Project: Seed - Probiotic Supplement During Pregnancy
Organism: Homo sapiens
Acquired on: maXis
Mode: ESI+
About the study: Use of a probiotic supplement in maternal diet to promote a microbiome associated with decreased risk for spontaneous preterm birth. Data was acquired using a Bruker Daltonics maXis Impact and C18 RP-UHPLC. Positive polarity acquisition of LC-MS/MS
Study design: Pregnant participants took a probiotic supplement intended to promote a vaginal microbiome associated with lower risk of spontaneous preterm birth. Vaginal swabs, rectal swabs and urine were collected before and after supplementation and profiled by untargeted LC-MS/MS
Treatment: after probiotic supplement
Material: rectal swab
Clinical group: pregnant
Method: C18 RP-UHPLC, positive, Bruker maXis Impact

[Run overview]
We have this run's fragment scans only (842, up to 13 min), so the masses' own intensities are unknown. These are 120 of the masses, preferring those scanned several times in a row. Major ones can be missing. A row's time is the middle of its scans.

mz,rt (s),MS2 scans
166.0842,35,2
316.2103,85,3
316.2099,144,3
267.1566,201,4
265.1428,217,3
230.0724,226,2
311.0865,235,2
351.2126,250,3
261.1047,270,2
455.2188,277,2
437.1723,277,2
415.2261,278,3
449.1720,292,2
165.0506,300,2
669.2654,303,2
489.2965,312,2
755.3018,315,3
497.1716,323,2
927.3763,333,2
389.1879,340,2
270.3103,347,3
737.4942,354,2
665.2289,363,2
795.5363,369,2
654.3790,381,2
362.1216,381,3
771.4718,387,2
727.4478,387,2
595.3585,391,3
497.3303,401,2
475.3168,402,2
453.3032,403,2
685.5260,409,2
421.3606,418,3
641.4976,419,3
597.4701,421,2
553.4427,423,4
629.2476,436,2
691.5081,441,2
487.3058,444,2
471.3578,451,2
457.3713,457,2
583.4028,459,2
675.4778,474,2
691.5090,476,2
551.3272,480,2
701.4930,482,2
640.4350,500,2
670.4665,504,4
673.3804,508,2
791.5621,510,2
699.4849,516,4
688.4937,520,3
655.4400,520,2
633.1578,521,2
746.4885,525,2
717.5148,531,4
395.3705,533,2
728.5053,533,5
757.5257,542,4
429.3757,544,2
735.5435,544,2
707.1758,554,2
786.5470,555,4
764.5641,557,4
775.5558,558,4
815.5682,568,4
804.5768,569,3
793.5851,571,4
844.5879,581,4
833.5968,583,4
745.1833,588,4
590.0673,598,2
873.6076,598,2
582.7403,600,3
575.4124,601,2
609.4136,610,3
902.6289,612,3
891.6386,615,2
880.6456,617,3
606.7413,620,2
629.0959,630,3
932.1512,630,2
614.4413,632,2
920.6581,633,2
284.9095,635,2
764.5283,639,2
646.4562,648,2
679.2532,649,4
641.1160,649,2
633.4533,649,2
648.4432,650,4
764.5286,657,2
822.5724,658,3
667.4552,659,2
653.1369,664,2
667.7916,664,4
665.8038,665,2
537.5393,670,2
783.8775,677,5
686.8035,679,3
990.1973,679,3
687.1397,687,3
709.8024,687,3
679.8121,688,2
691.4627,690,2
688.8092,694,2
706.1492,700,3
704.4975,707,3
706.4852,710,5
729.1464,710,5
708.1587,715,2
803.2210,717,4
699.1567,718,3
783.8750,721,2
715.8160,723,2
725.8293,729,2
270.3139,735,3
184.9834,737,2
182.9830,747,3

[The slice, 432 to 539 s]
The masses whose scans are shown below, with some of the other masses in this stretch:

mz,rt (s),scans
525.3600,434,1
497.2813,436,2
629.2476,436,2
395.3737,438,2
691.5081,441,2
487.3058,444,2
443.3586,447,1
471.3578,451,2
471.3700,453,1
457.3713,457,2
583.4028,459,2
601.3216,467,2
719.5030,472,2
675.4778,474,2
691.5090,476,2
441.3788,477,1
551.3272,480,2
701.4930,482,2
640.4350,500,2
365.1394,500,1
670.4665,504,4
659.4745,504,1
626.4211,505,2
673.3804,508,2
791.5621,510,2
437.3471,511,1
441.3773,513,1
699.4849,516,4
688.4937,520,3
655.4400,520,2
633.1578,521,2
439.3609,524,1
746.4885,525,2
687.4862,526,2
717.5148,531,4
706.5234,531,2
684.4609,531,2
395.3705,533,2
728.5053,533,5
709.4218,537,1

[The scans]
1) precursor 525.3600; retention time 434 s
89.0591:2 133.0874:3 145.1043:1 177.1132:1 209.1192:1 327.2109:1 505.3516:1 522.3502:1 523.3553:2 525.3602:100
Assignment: Losses from the precursor: HF to 505.3516. Small ions: 89.0591 C4H9O2+. Often a marker: 89.0591 (polyethylene glycol unit); isomers are possible. No confident formula. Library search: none.

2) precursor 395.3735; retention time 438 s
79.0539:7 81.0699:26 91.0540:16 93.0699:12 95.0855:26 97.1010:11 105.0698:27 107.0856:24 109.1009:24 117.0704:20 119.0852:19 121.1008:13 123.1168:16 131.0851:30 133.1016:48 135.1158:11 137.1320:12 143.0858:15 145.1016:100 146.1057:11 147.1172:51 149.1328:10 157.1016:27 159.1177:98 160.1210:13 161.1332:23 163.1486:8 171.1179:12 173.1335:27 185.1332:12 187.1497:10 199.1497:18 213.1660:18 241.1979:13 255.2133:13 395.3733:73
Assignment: Small ions: 97.1010 C7H13+. Candidate ion formulas, none certain: C23H47N4O+ 0.15. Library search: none.

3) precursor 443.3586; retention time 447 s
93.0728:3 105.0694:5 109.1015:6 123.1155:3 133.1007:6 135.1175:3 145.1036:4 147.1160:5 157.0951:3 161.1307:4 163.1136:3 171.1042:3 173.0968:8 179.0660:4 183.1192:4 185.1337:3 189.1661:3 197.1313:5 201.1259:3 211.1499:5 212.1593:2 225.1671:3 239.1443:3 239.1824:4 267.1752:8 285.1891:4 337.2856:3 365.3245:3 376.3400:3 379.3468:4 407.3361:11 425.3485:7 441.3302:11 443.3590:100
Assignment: Losses from the precursor: H2O to 425.3485, 2 H2O to 407.3361. Small ions: 135.1175 C10H15+. No confident formula. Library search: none.

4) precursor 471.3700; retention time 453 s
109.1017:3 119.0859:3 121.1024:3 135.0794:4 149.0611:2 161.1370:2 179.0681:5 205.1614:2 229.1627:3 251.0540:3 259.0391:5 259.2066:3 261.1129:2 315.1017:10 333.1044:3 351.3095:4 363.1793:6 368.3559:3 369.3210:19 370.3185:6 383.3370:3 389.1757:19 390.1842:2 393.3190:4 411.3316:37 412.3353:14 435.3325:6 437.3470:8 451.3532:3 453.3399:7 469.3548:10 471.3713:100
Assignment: Losses from the precursor: C6H6 to 393.3190. Small ions: 121.1024 C9H13+. No confident formula. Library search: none.

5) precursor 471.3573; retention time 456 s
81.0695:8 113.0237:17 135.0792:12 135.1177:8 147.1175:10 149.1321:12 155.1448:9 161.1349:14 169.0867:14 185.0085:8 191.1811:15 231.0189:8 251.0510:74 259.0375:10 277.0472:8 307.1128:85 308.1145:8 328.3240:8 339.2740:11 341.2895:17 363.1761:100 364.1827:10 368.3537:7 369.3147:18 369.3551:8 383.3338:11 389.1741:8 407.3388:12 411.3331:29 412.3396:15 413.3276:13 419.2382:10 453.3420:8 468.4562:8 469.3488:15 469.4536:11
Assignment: Losses from the precursor: C2H4O2 to 411.3331, CH2O2 + H2O to 407.3388. Small ions: 135.1177 C10H15+. No confident formula. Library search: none.

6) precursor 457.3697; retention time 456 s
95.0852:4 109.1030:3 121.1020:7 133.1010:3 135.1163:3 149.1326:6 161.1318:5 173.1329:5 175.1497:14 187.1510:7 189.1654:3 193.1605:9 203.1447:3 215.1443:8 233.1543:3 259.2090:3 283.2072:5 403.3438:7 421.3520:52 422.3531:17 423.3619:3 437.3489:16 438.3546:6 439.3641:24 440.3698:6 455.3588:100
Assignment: Losses from the precursor: 2 H2O to 421.3520. Small ions: 121.1020 C9H13+. Candidate ion formulas, none certain: C27H53O3S+ 0.12. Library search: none.

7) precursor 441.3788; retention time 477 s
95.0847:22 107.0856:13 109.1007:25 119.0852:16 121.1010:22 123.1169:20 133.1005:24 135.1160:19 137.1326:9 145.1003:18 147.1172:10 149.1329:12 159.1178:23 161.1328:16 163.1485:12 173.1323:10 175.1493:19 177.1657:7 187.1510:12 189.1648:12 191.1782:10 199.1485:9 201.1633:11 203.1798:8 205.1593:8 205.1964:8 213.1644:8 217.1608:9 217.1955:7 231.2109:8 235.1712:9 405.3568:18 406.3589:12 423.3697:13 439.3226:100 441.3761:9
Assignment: C30H49O2+; most likely C30H48O2 as [M+H]+. No structure assigned. This scan alone may not settle the call.
Annotated peaks:
- 95.0847 = C7H11+
- 107.0856 = C8H11+
- 109.1007 = C8H13+
- 119.0852 = C9H11+
- 121.1010 = C9H13+
- 123.1169 = C9H15+
- 133.1005 = C10H13+
- 135.1160 = C10H15+
- 137.1326 = C10H17+
- 145.1003 = C11H13+
- 147.1172 = C11H15+
- 149.1329 = C11H17+
- 159.1178 = C12H15+
- 161.1328 = C12H17+
- 163.1485 = C12H19+
- 173.1323 = C13H17+
- 175.1493 = C13H19+
- 177.1657 = C13H21+
- 189.1648 = C14H21+
- 191.1782 = C14H23+
- 199.1485 = C15H19+
- 201.1633 = C15H21+
- 203.1798 = C15H23+
- 205.1593 = C14H21O+
- 205.1964 = C15H25+
- 213.1644 = C16H21+
- 217.1608 = C15H21O+
- 217.1955 = C16H25+
- 231.2109 = C17H27+
- 235.1712 = C15H23O2+
- 405.3568 = C30H45+ (2 H2O lost)
- 441.3761 = C30H49O2+ (precursor)

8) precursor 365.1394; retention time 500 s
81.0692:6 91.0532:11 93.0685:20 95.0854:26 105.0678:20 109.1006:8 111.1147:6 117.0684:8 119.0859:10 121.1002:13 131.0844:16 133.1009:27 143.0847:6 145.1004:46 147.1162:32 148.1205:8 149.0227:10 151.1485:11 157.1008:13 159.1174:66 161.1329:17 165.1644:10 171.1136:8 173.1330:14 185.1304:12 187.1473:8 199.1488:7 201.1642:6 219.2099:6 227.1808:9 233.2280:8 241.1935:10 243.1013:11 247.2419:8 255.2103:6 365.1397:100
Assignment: Ion formula probably C22H21O5+.
Annotated peaks:
- 81.0692 = C6H9+
- 91.0532 = C7H7+
- 93.0685 = C7H9+
- 95.0854 = C7H11+
- 109.1006 = C8H13+
- 117.0684 = C9H9+
- 119.0859 = C9H11+
- 121.1002 = C9H13+
- 131.0844 = C10H11+
- 133.1009 = C10H13+
- 143.0847 = C11H11+
- 145.1004 = C11H13+
- 147.1162 = C11H15+
- 149.0227 = C8H5O3+
- 157.1008 = C12H13+
- 159.1174 = C12H15+
- 243.1013 = C15H15O3+
- 365.1397 = C22H21O5+ (precursor)

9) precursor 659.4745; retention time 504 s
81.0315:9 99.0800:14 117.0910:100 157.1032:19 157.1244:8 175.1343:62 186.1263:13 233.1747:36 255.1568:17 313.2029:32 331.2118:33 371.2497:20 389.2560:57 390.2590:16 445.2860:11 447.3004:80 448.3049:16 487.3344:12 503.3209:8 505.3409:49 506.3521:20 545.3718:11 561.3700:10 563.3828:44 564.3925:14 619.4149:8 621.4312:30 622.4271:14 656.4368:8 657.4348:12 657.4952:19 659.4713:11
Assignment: Small ions: 157.1244 C9H17O2+. Candidate ion formulas, none certain: C36H67O10+ 0.33. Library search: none.

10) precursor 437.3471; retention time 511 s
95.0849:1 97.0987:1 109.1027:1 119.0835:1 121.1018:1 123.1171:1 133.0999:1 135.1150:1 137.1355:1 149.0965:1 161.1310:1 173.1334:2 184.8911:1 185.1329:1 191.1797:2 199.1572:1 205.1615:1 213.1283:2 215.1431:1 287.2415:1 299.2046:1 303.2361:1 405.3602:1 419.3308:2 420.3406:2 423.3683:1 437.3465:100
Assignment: Ion formula probably C30H45O2+. This scan alone may not settle the call.
Annotated peaks:
- 95.0849 = C7H11+
- 109.1027 = C8H13+
- 121.1018 = C9H13+
- 123.1171 = C9H15+
- 133.0999 = C10H13+
- 149.0965 = C10H13O+
- 161.1310 = C12H17+
- 173.1334 = C13H17+
- 185.1329 = C14H17+
- 191.1797 = C14H23+
- 213.1283 = C15H17O+
- 215.1431 = C15H19O+
- 299.2046 = C20H27O2+
- 419.3308 = C30H43O+ (H2O lost)
- 437.3465 = C30H45O2+ (precursor)

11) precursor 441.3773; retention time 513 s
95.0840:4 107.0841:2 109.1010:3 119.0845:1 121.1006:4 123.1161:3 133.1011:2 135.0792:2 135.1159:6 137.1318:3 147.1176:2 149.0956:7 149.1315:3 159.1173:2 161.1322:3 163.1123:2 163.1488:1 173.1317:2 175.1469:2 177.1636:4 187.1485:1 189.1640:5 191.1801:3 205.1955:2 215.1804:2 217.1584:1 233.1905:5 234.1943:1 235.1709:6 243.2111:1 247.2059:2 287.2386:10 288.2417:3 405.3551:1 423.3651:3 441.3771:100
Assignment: Likely 11-oxo-alpha-amyrin, CC1CCC2(C)CCC3(C)C(=CC(=O)C4C5(C)CCC(O)C(C)(C)C5CCC43C)C2C1C (C30H48O2, [M+H]+). Likely class: Prenol lipids.
Annotated peaks:
- 95.0840 = C7H11+
- 107.0841 = C8H11+
- 109.1010 = C8H13+
- 119.0845 = C9H11+
- 121.1006 = C9H13+
- 123.1161 = C9H15+
- 133.1011 = C10H13+
- 135.0792 = C9H11O+
- 135.1159 = C10H15+
- 137.1318 = C10H17+
- 147.1176 = C11H15+
- 149.0956 = C10H13O+
- 149.1315 = C11H17+
- 159.1173 = C12H15+
- 161.1322 = C12H17+
- 163.1123 = C11H15O+
- 163.1488 = C12H19+
- 173.1317 = C13H17+
- 175.1469 = C13H19+
- 177.1636 = C13H21+
- 187.1485 = C14H19+
- 189.1640 = C14H21+
- 191.1801 = C14H23+
- 205.1955 = C15H25+
- 215.1804 = C16H23+
- 217.1584 = C15H21O+
- 233.1905 = C16H25O+
- 235.1709 = C15H23O2+
- 243.2111 = C18H27+
- 247.2059 = C17H27O+
- 287.2386 = C20H31O+
- 405.3551 = C30H45+ (2 H2O lost)
- 423.3651 = C30H47O+ (H2O lost)
- 441.3771 = C30H49O2+ (precursor)
Chance of each structure for C30H48O2 [M+H]+:
- 11-oxo-alpha-amyrin, CC1CCC2(C)CCC3(C)C(=CC(=O)C4C5(C)CCC(O)C(C)(C)C5CCC43C)C2C1C (0.72)
- 11-oxo-beta-amyrin, CC1(C)CCC2(C)CCC3(C)C(=CC(=O)C4C5(C)CCC(O)C(C)(C)C5CCC43C)C2C1 (0.16)
- none of these (0.12)

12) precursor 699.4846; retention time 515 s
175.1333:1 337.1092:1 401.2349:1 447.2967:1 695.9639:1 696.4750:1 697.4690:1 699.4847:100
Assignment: Ion formula probably C40H68NaO8+. This scan alone may not settle the call.

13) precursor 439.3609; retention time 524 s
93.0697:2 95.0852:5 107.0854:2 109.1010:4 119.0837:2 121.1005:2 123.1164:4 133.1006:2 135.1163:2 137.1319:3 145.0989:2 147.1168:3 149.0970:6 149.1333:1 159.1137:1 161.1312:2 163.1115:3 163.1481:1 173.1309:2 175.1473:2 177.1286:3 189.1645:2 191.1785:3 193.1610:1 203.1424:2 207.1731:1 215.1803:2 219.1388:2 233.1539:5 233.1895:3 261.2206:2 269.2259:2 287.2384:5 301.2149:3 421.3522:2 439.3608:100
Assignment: C30H47O2+; most likely C30H46O2 as [M+H]+. No structure assigned. This scan alone may not settle the call.
Annotated peaks:
- 93.0697 = C7H9+
- 95.0852 = C7H11+
- 107.0854 = C8H11+
- 109.1010 = C8H13+
- 121.1005 = C9H13+
- 123.1164 = C9H15+
- 133.1006 = C10H13+
- 135.1163 = C10H15+
- 137.1319 = C10H17+
- 147.1168 = C11H15+
- 149.0970 = C10H13O+
- 149.1333 = C11H17+
- 161.1312 = C12H17+
- 163.1115 = C11H15O+
- 163.1481 = C12H19+
- 173.1309 = C13H17+
- 175.1473 = C13H19+
- 177.1286 = C12H17O+
- 189.1645 = C14H21+
- 191.1785 = C14H23+
- 193.1610 = C13H21O+
- 203.1424 = C14H19O+
- 207.1731 = C14H23O+
- 215.1803 = C16H23+
- 219.1388 = C14H19O2+
- 233.1539 = C15H21O2+
- 233.1895 = C16H25O+
- 261.2206 = C18H29O+
- 269.2259 = C20H29+
- 287.2384 = C20H31O+
- 301.2149 = C20H29O2+
- 421.3522 = C30H45O+ (H2O lost)
- 439.3608 = C30H47O2+ (precursor)
Chance of each structure for C30H46O2 [M+H]+:
- CC1(CO)CCC2(C)CCC3(C)C(=CC(=O)C4C5(C)CC=CC(C)(C)C5CCC43C)C2C1 (0.04)
- Olean-12-ene-3,11-dione, CC1(C)CCC2(C)CCC3(C)C(=CC(=O)C4C5(C)CCC(=O)C(C)(C)C5CCC43C)C2C1 (0.03)
- CC1=CCC2(C)CCC3(C)C(=CC(=O)C4C5(C)CCC(O)C(C)(C)C5CCC43C)C2C1C (0.03)
- none of these (0.90)

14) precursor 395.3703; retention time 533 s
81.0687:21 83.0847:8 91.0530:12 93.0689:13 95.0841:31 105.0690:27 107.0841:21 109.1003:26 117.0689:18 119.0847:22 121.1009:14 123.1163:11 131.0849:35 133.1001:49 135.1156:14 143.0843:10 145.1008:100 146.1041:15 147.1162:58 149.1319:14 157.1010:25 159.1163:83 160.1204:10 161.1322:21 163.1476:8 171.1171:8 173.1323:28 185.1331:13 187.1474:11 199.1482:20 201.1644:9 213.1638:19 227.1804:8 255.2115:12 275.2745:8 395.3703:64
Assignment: Ion formula probably C29H47+. Likely class: Steroids and steroid derivatives.
Annotated peaks:
- 81.0687 = C6H9+
- 83.0847 = C6H11+
- 91.0530 = C7H7+
- 93.0689 = C7H9+
- 95.0841 = C7H11+
- 105.0690 = C8H9+
- 107.0841 = C8H11+
- 109.1003 = C8H13+
- 117.0689 = C9H9+
- 119.0847 = C9H11+
- 121.1009 = C9H13+
- 123.1163 = C9H15+
- 131.0849 = C10H11+
- 133.1001 = C10H13+
- 135.1156 = C10H15+
- 143.0843 = C11H11+
- 145.1008 = C11H13+
- 147.1162 = C11H15+
- 149.1319 = C11H17+
- 157.1010 = C12H13+
- 159.1163 = C12H15+
- 161.1322 = C12H17+
- 163.1476 = C12H19+
- 171.1171 = C13H15+
- 173.1323 = C13H17+
- 185.1331 = C14H17+
- 187.1474 = C14H19+
- 199.1482 = C15H19+
- 201.1644 = C15H21+
- 213.1638 = C16H21+
- 227.1804 = C17H23+
- 255.2115 = C19H27+
- 275.2745 = C20H35+
- 395.3703 = C29H47+ (precursor)
Chance of each structure:
- Ikshusterol, CCC(CCC(C)C1CCC2C3C(O)C=C4CC(O)CCC4(C)C3CCC12C)C(C)C as [M+H-2H2O]+ (0.19)
- Stigmast-4-ene-3,6-diol, CCC(CCC(C)C1CCC2C3CC(O)C4=CC(O)CCC4(C)C3CCC12C)C(C)C as [M+H-2H2O]+ (0.04)
- CCC(CCC(C)C1CCC2C3C=CC4=CC=CCC4(C)C3CCC12C)C(C)C as [M+H]+ (0.04)
- none of these (0.73)

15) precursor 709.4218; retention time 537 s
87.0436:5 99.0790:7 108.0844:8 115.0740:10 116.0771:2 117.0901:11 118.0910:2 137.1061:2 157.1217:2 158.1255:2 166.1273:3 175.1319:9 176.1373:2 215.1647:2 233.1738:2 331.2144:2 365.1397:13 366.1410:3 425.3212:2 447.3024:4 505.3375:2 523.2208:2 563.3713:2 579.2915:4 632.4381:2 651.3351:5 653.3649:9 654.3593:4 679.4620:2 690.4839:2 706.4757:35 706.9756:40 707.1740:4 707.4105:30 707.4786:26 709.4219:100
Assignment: Losses from the precursor: C4H8 to 653.3649. Small ions: 87.0436 C4H7O2+. No confident formula. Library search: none.

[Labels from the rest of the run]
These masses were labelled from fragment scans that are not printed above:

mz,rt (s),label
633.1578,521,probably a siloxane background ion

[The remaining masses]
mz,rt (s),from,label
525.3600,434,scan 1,not assigned
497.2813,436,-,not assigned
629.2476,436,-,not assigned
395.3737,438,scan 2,not assigned
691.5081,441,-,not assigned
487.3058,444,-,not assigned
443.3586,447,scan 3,not assigned
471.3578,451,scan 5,not assigned
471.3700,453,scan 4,not assigned
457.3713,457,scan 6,not assigned
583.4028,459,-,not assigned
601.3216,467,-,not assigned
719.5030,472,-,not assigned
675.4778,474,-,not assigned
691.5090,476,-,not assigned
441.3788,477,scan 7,probably C30H48O2 [M+H]+
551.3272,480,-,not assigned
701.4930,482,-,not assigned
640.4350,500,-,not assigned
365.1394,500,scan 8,tentatively C22H21O5+
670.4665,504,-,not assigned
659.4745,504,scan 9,not assigned
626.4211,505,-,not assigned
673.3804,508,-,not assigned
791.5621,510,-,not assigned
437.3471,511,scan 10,tentatively C30H45O2+
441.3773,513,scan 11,"likely 11-oxo-alpha-amyrin, C30H48O2 [M+H]+"
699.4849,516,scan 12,tentatively C40H68NaO8+
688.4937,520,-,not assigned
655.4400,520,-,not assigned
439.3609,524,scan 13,probably C30H46O2 [M+H]+
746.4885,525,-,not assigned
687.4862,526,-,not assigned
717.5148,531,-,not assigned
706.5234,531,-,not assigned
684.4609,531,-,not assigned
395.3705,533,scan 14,tentatively C29H47+
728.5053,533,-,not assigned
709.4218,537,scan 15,not assigned